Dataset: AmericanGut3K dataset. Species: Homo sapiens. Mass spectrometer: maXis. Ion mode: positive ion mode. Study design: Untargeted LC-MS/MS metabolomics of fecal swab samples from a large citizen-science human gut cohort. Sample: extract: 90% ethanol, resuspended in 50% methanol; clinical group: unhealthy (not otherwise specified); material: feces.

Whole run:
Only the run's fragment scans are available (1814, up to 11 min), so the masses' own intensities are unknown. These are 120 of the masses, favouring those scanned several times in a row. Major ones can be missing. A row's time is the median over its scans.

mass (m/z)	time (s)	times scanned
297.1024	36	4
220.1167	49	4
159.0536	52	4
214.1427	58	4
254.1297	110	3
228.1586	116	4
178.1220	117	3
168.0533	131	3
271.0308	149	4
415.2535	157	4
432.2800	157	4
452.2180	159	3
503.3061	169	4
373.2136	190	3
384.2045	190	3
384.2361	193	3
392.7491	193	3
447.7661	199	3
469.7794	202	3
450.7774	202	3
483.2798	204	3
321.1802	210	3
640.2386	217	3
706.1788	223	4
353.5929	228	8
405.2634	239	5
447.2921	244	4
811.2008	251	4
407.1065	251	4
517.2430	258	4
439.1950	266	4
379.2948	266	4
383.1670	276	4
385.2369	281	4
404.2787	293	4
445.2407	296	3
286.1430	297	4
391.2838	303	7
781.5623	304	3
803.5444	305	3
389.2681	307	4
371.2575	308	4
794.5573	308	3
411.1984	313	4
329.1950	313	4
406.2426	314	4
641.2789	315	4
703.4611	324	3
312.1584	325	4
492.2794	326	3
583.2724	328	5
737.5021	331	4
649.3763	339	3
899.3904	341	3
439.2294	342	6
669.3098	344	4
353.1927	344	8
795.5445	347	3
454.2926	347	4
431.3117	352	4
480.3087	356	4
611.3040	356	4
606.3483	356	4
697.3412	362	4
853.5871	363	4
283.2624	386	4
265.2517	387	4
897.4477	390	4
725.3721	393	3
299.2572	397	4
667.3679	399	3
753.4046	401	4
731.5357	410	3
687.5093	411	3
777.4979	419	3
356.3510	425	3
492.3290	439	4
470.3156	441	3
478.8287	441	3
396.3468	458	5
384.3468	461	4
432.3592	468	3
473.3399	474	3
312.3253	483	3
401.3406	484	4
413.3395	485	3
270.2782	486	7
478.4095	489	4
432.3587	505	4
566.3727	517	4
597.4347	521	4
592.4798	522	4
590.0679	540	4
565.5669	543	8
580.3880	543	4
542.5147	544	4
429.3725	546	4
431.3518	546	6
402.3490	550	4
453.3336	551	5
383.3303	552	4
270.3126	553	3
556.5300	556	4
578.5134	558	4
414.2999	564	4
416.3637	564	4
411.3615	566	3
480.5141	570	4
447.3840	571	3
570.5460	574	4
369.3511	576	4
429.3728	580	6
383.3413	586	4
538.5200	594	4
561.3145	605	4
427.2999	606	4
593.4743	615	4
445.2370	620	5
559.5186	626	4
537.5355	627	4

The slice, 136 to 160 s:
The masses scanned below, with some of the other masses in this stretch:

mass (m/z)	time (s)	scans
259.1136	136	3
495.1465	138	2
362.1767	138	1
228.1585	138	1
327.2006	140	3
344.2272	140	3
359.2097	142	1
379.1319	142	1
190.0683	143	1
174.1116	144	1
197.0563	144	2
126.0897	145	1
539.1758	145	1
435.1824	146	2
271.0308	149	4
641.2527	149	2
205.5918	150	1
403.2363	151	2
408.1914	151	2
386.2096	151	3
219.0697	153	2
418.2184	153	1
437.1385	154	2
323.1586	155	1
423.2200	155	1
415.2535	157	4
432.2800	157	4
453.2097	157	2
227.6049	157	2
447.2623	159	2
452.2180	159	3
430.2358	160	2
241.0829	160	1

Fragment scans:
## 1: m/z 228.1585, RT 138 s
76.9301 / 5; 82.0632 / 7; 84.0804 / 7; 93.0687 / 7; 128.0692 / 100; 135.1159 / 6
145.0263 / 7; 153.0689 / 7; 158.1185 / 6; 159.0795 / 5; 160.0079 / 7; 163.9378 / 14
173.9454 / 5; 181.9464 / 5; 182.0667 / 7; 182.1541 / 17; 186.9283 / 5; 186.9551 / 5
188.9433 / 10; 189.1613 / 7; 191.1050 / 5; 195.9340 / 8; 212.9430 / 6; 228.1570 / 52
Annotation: Ion C12H22NO3+, likely [M+H]+ of C12H21NO3; structure open. Likely class: Carboxylic acids and derivatives. This scan alone may not settle the call.
Peaks: 82.0632 C5H8N+ | 84.0804 C5H10N+ | 93.0687 C7H9+ | 128.0692 C6H10NO2+ | 135.1159 C10H15+ loss of C2H7NO3 | 228.1570 C12H22NO3+ precursor

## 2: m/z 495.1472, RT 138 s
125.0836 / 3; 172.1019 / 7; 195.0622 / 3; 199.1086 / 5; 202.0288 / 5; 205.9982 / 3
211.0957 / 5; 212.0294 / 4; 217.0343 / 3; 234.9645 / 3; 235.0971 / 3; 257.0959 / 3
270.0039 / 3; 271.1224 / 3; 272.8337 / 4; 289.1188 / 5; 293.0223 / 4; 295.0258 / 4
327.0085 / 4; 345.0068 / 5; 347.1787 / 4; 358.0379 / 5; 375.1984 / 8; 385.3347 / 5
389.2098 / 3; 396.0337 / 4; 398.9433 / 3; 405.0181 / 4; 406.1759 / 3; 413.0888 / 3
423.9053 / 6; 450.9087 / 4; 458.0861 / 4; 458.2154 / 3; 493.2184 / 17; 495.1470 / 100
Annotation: Ion formula probably C19H28KN4O9+. Another ion of the same compound would help confirm this.
Peaks: 289.1188 C15H22KO3+ | 327.0085 C11H12KO9+ | 345.0068 C8H10KN4O9+ | 413.0888 C15H22KN2O9+ loss of C4H6N2 | 495.1470 C19H28KN4O9+ precursor

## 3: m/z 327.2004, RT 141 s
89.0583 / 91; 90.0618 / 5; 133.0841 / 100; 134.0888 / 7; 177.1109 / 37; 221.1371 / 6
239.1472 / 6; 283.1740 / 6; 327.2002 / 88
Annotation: Composition C14H31O8+; not identified further. Likely class: Organooxygen compounds.
Peaks: 89.0583 C4H9O2+ | 133.0841 C6H13O3+ | 177.1109 C8H17O4+ | 221.1371 C10H21O5+ | 239.1472 C10H23O6+ loss of C4H8O2 | 283.1740 C12H27O7+ loss of C2H4O | 327.2002 C14H31O8+ precursor

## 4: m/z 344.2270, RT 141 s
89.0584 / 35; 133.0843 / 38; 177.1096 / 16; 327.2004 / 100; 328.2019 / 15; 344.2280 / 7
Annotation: [M+NH4]+ of C14H30O8: heptaethylene glycol, OCCOCCOCCOCCOCCOCCOCCO. Likely class: Organooxygen compounds.
Chance of each structure for C14H30O8 [M+NH4]+: heptaethylene glycol, OCCOCCOCCOCCOCCOCCOCCO: 97% | none of these: 3%
Peaks: 89.0584 C4H9O2+ | 133.0843 C6H13O3+ | 177.1096 C8H17O4+ | 327.2004 C14H31O8+ loss of NH3 | 344.2280 C14H34NO8+ precursor

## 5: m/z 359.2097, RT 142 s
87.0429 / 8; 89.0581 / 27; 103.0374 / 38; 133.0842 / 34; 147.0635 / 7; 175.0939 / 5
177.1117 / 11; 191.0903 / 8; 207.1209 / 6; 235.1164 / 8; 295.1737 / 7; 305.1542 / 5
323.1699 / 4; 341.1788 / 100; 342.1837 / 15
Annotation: Probably not a sample metabolite as such: magnesium adduct ion, MgC17H35O4S+.

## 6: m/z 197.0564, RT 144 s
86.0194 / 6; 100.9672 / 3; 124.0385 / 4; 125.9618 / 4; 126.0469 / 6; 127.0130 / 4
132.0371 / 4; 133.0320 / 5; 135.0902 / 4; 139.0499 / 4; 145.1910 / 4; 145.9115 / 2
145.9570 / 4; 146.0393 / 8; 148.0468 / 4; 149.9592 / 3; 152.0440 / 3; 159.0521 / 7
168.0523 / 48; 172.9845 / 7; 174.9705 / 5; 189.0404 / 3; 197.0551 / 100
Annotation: Ion formula probably C11H10NaO2+. Another ion of the same compound would help confirm this.
Peaks: 127.0130 C7H4NaO+ loss of C4H6O | 197.0551 C11H10NaO2+ precursor

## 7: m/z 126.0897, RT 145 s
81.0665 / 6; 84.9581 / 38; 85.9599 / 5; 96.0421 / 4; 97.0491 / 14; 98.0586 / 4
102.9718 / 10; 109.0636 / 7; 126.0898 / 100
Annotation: Ion C7H12NO+, likely [M+H]+ of C7H11NO; structure open.

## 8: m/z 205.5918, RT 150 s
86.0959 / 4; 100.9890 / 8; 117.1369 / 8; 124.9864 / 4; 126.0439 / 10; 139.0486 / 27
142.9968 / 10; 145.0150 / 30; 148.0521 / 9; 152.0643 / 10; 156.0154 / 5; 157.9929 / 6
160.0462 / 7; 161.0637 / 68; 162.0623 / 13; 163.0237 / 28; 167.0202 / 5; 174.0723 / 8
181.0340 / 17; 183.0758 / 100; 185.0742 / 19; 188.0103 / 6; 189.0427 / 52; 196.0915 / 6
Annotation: Formula: undetermined. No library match.

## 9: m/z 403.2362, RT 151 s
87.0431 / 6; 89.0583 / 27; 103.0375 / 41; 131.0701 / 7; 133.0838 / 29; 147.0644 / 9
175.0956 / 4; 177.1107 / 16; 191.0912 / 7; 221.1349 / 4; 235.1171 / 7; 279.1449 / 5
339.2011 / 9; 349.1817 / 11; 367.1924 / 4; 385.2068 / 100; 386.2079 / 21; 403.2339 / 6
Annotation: Probably not a sample metabolite as such: magnesium adduct ion, MgC14H36N4O6Na+.

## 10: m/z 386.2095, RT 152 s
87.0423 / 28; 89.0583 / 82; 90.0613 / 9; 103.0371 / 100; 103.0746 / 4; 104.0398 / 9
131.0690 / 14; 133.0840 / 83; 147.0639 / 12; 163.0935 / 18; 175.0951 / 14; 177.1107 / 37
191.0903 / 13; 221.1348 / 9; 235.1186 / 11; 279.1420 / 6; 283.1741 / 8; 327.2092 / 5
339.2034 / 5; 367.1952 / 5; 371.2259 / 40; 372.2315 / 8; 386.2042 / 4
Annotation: Probably not a sample metabolite as such: magnesium adduct ion, MgC13H34N2O9+.

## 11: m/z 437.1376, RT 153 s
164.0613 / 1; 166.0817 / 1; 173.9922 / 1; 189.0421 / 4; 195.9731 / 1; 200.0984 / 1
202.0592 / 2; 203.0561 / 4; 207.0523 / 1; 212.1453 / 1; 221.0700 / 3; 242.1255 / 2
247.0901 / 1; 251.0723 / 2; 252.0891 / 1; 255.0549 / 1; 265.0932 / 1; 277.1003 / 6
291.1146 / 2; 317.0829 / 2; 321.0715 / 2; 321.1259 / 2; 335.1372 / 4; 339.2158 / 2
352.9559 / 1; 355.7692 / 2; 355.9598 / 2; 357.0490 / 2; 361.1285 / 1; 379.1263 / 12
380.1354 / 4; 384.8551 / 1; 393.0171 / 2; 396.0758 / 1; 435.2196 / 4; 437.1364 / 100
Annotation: Tentative formulas, best first: C20H25N2O7S+, score 0.10. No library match.

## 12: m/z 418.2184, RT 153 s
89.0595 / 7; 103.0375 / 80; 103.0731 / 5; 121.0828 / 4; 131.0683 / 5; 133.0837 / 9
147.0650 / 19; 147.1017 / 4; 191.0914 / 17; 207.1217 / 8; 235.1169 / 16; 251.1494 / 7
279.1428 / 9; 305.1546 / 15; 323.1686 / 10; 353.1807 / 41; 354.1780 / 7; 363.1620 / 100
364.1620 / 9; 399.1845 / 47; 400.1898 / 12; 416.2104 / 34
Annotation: Small ions: 103.0375 C4H7O3+, 89.0595 C4H9O2+. Formula: undetermined. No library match.

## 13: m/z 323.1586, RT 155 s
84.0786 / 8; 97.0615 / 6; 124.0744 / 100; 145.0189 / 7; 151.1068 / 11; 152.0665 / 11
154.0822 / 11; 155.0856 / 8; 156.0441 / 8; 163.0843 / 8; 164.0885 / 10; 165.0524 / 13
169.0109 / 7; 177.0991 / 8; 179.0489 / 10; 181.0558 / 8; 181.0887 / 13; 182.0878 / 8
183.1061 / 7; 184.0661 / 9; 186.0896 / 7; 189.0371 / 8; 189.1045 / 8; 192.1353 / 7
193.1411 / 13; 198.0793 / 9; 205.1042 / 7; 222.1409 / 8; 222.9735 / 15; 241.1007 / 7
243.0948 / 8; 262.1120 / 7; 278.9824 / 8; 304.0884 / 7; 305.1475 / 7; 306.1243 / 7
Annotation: Ion formula probably C16H23N2O5+. This scan alone may not settle the call.
Peaks: 124.0744 C7H10NO+ | 151.1068 C5H15N2O3+ | 156.0441 C10H6NO+ | 163.0843 C9H11N2O+ | 165.0524 C9H9O3+ | 169.0109 C7H5O5+ | 179.0489 C13H7O+ | 186.0896 C12H12NO+ | 192.1353 C12H18NO+ | 205.1042 C9H17O5+ | 243.0948 C10H15N2O5+ loss of C6H8 | 305.1475 C16H21N2O4+ loss of H2O

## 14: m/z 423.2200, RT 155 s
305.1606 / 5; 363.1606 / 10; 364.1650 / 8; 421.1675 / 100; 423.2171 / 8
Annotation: Ion formula probably C26H32ClN2O+. This scan alone may not settle the call. Some main peaks are unassigned, so the spectrum may be mixed.

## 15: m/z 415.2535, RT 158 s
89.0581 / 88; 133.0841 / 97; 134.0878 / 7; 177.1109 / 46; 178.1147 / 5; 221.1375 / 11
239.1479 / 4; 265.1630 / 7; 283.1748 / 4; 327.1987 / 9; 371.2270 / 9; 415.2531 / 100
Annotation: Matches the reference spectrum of Nonaethylene glycol. Formula C18H38O10, ion [M+H]+, structure OCCOCCOCCOCCOCCOCCOCCOCCOCCO. Class: Organooxygen compounds.
Peaks: 89.0581 C4H9O2+ | 133.0841 C6H13O3+ | 177.1109 C8H17O4+ | 221.1375 C10H21O5+ | 239.1479 C10H23O6+ | 265.1630 C12H25O6+ | 283.1748 C12H27O7+ | 327.1987 C14H31O8+ loss of C4H8O2 | 371.2270 C16H35O9+ loss of C2H4O | 415.2531 C18H39O10+ precursor

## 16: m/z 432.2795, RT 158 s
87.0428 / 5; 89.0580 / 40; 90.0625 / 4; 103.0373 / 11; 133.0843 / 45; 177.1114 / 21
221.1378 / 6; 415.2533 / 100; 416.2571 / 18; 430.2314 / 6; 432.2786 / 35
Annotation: Appears at about the same time as scan 15, and the two masses fit one molecule, C18H38O10, as [M+H]+ there and [M+NH4]+ here. [M+NH4]+ of C18H38O10, probably Nonaethylene glycol, OCCOCCOCCOCCOCCOCCOCCOCCOCCO. Likely class: Organooxygen compounds.
Chance of each structure for C18H38O10 [M+NH4]+: Nonaethylene glycol, OCCOCCOCCOCCOCCOCCOCCOCCOCCO: 86% | none of these: 14%
Peaks: 87.0428 C4H7O2+ | 89.0580 C4H9O2+ | 103.0373 C4H7O3+ | 133.0843 C6H13O3+ | 177.1114 C8H17O4+ | 221.1378 C10H21O5+ | 415.2533 C18H39O10+ loss of NH3 | 432.2786 C18H42NO10+ precursor

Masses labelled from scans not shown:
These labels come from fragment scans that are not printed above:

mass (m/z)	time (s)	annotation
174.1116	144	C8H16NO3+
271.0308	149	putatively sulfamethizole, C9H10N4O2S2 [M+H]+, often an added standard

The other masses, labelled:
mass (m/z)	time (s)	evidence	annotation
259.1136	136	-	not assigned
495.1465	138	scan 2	tentatively C19H28KN4O9+
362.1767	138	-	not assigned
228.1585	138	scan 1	probably C12H21NO3 [M+H]+
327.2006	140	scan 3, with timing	probably [M+H]+ of the molecule that gives 344.2272 (heptaethylene glycol), usually a lab contaminant
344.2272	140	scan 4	heptaethylene glycol, C14H30O8 [M+NH4]+, usually a lab contaminant
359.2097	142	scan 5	probably a magnesium adduct ion, in a PEG-type series, so probably a contaminant
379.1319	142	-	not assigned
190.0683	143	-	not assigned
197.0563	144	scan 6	tentatively C11H10NaO2+, in a PEG-type series, so probably a contaminant
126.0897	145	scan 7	probably C7H11NO [M+H]+
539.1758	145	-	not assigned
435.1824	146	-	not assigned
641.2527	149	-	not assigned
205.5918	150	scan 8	not assigned
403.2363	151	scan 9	probably a magnesium adduct ion, in a PEG-type series, so probably a contaminant
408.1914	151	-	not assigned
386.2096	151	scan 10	probably a magnesium adduct ion
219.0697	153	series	likely an ethoxylated polymer, one of a series 44.026 Da apart in neutral mass
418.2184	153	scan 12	not assigned
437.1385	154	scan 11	not assigned
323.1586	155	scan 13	tentatively C16H23N2O5+
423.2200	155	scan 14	tentatively C26H32ClN2O+ (the spectrum may be mixed)
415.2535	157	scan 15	putatively Nonaethylene glycol, C18H38O10 [M+H]+, usually a lab contaminant
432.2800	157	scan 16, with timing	probably [M+NH4]+ of the molecule that gives 415.2535 (putatively Nonaethylene glycol), usually a lab contaminant
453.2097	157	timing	probably [M+K]+ of the molecule that gives 415.2535 (putatively Nonaethylene glycol), usually a lab contaminant
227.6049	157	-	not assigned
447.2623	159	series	likely an ethoxylated polymer, one of a series 44.026 Da apart in neutral mass
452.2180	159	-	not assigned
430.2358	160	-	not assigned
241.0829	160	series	likely an ethoxylated polymer, one of a series 44.026 Da apart in neutral mass

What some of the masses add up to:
- At 140 s, 2 masses probably come from one molecule, heptaethylene glycol (C14H30O8), usually a lab contaminant: 344.2272 [M+NH4]+ and 327.2006 [M+H]+.
- At 157 s, 3 masses probably come from one molecule, putatively Nonaethylene glycol (C18H38O10), usually a lab contaminant: 415.2535 [M+H]+, 432.2800 [M+NH4]+ and 453.2097 [M+K]+.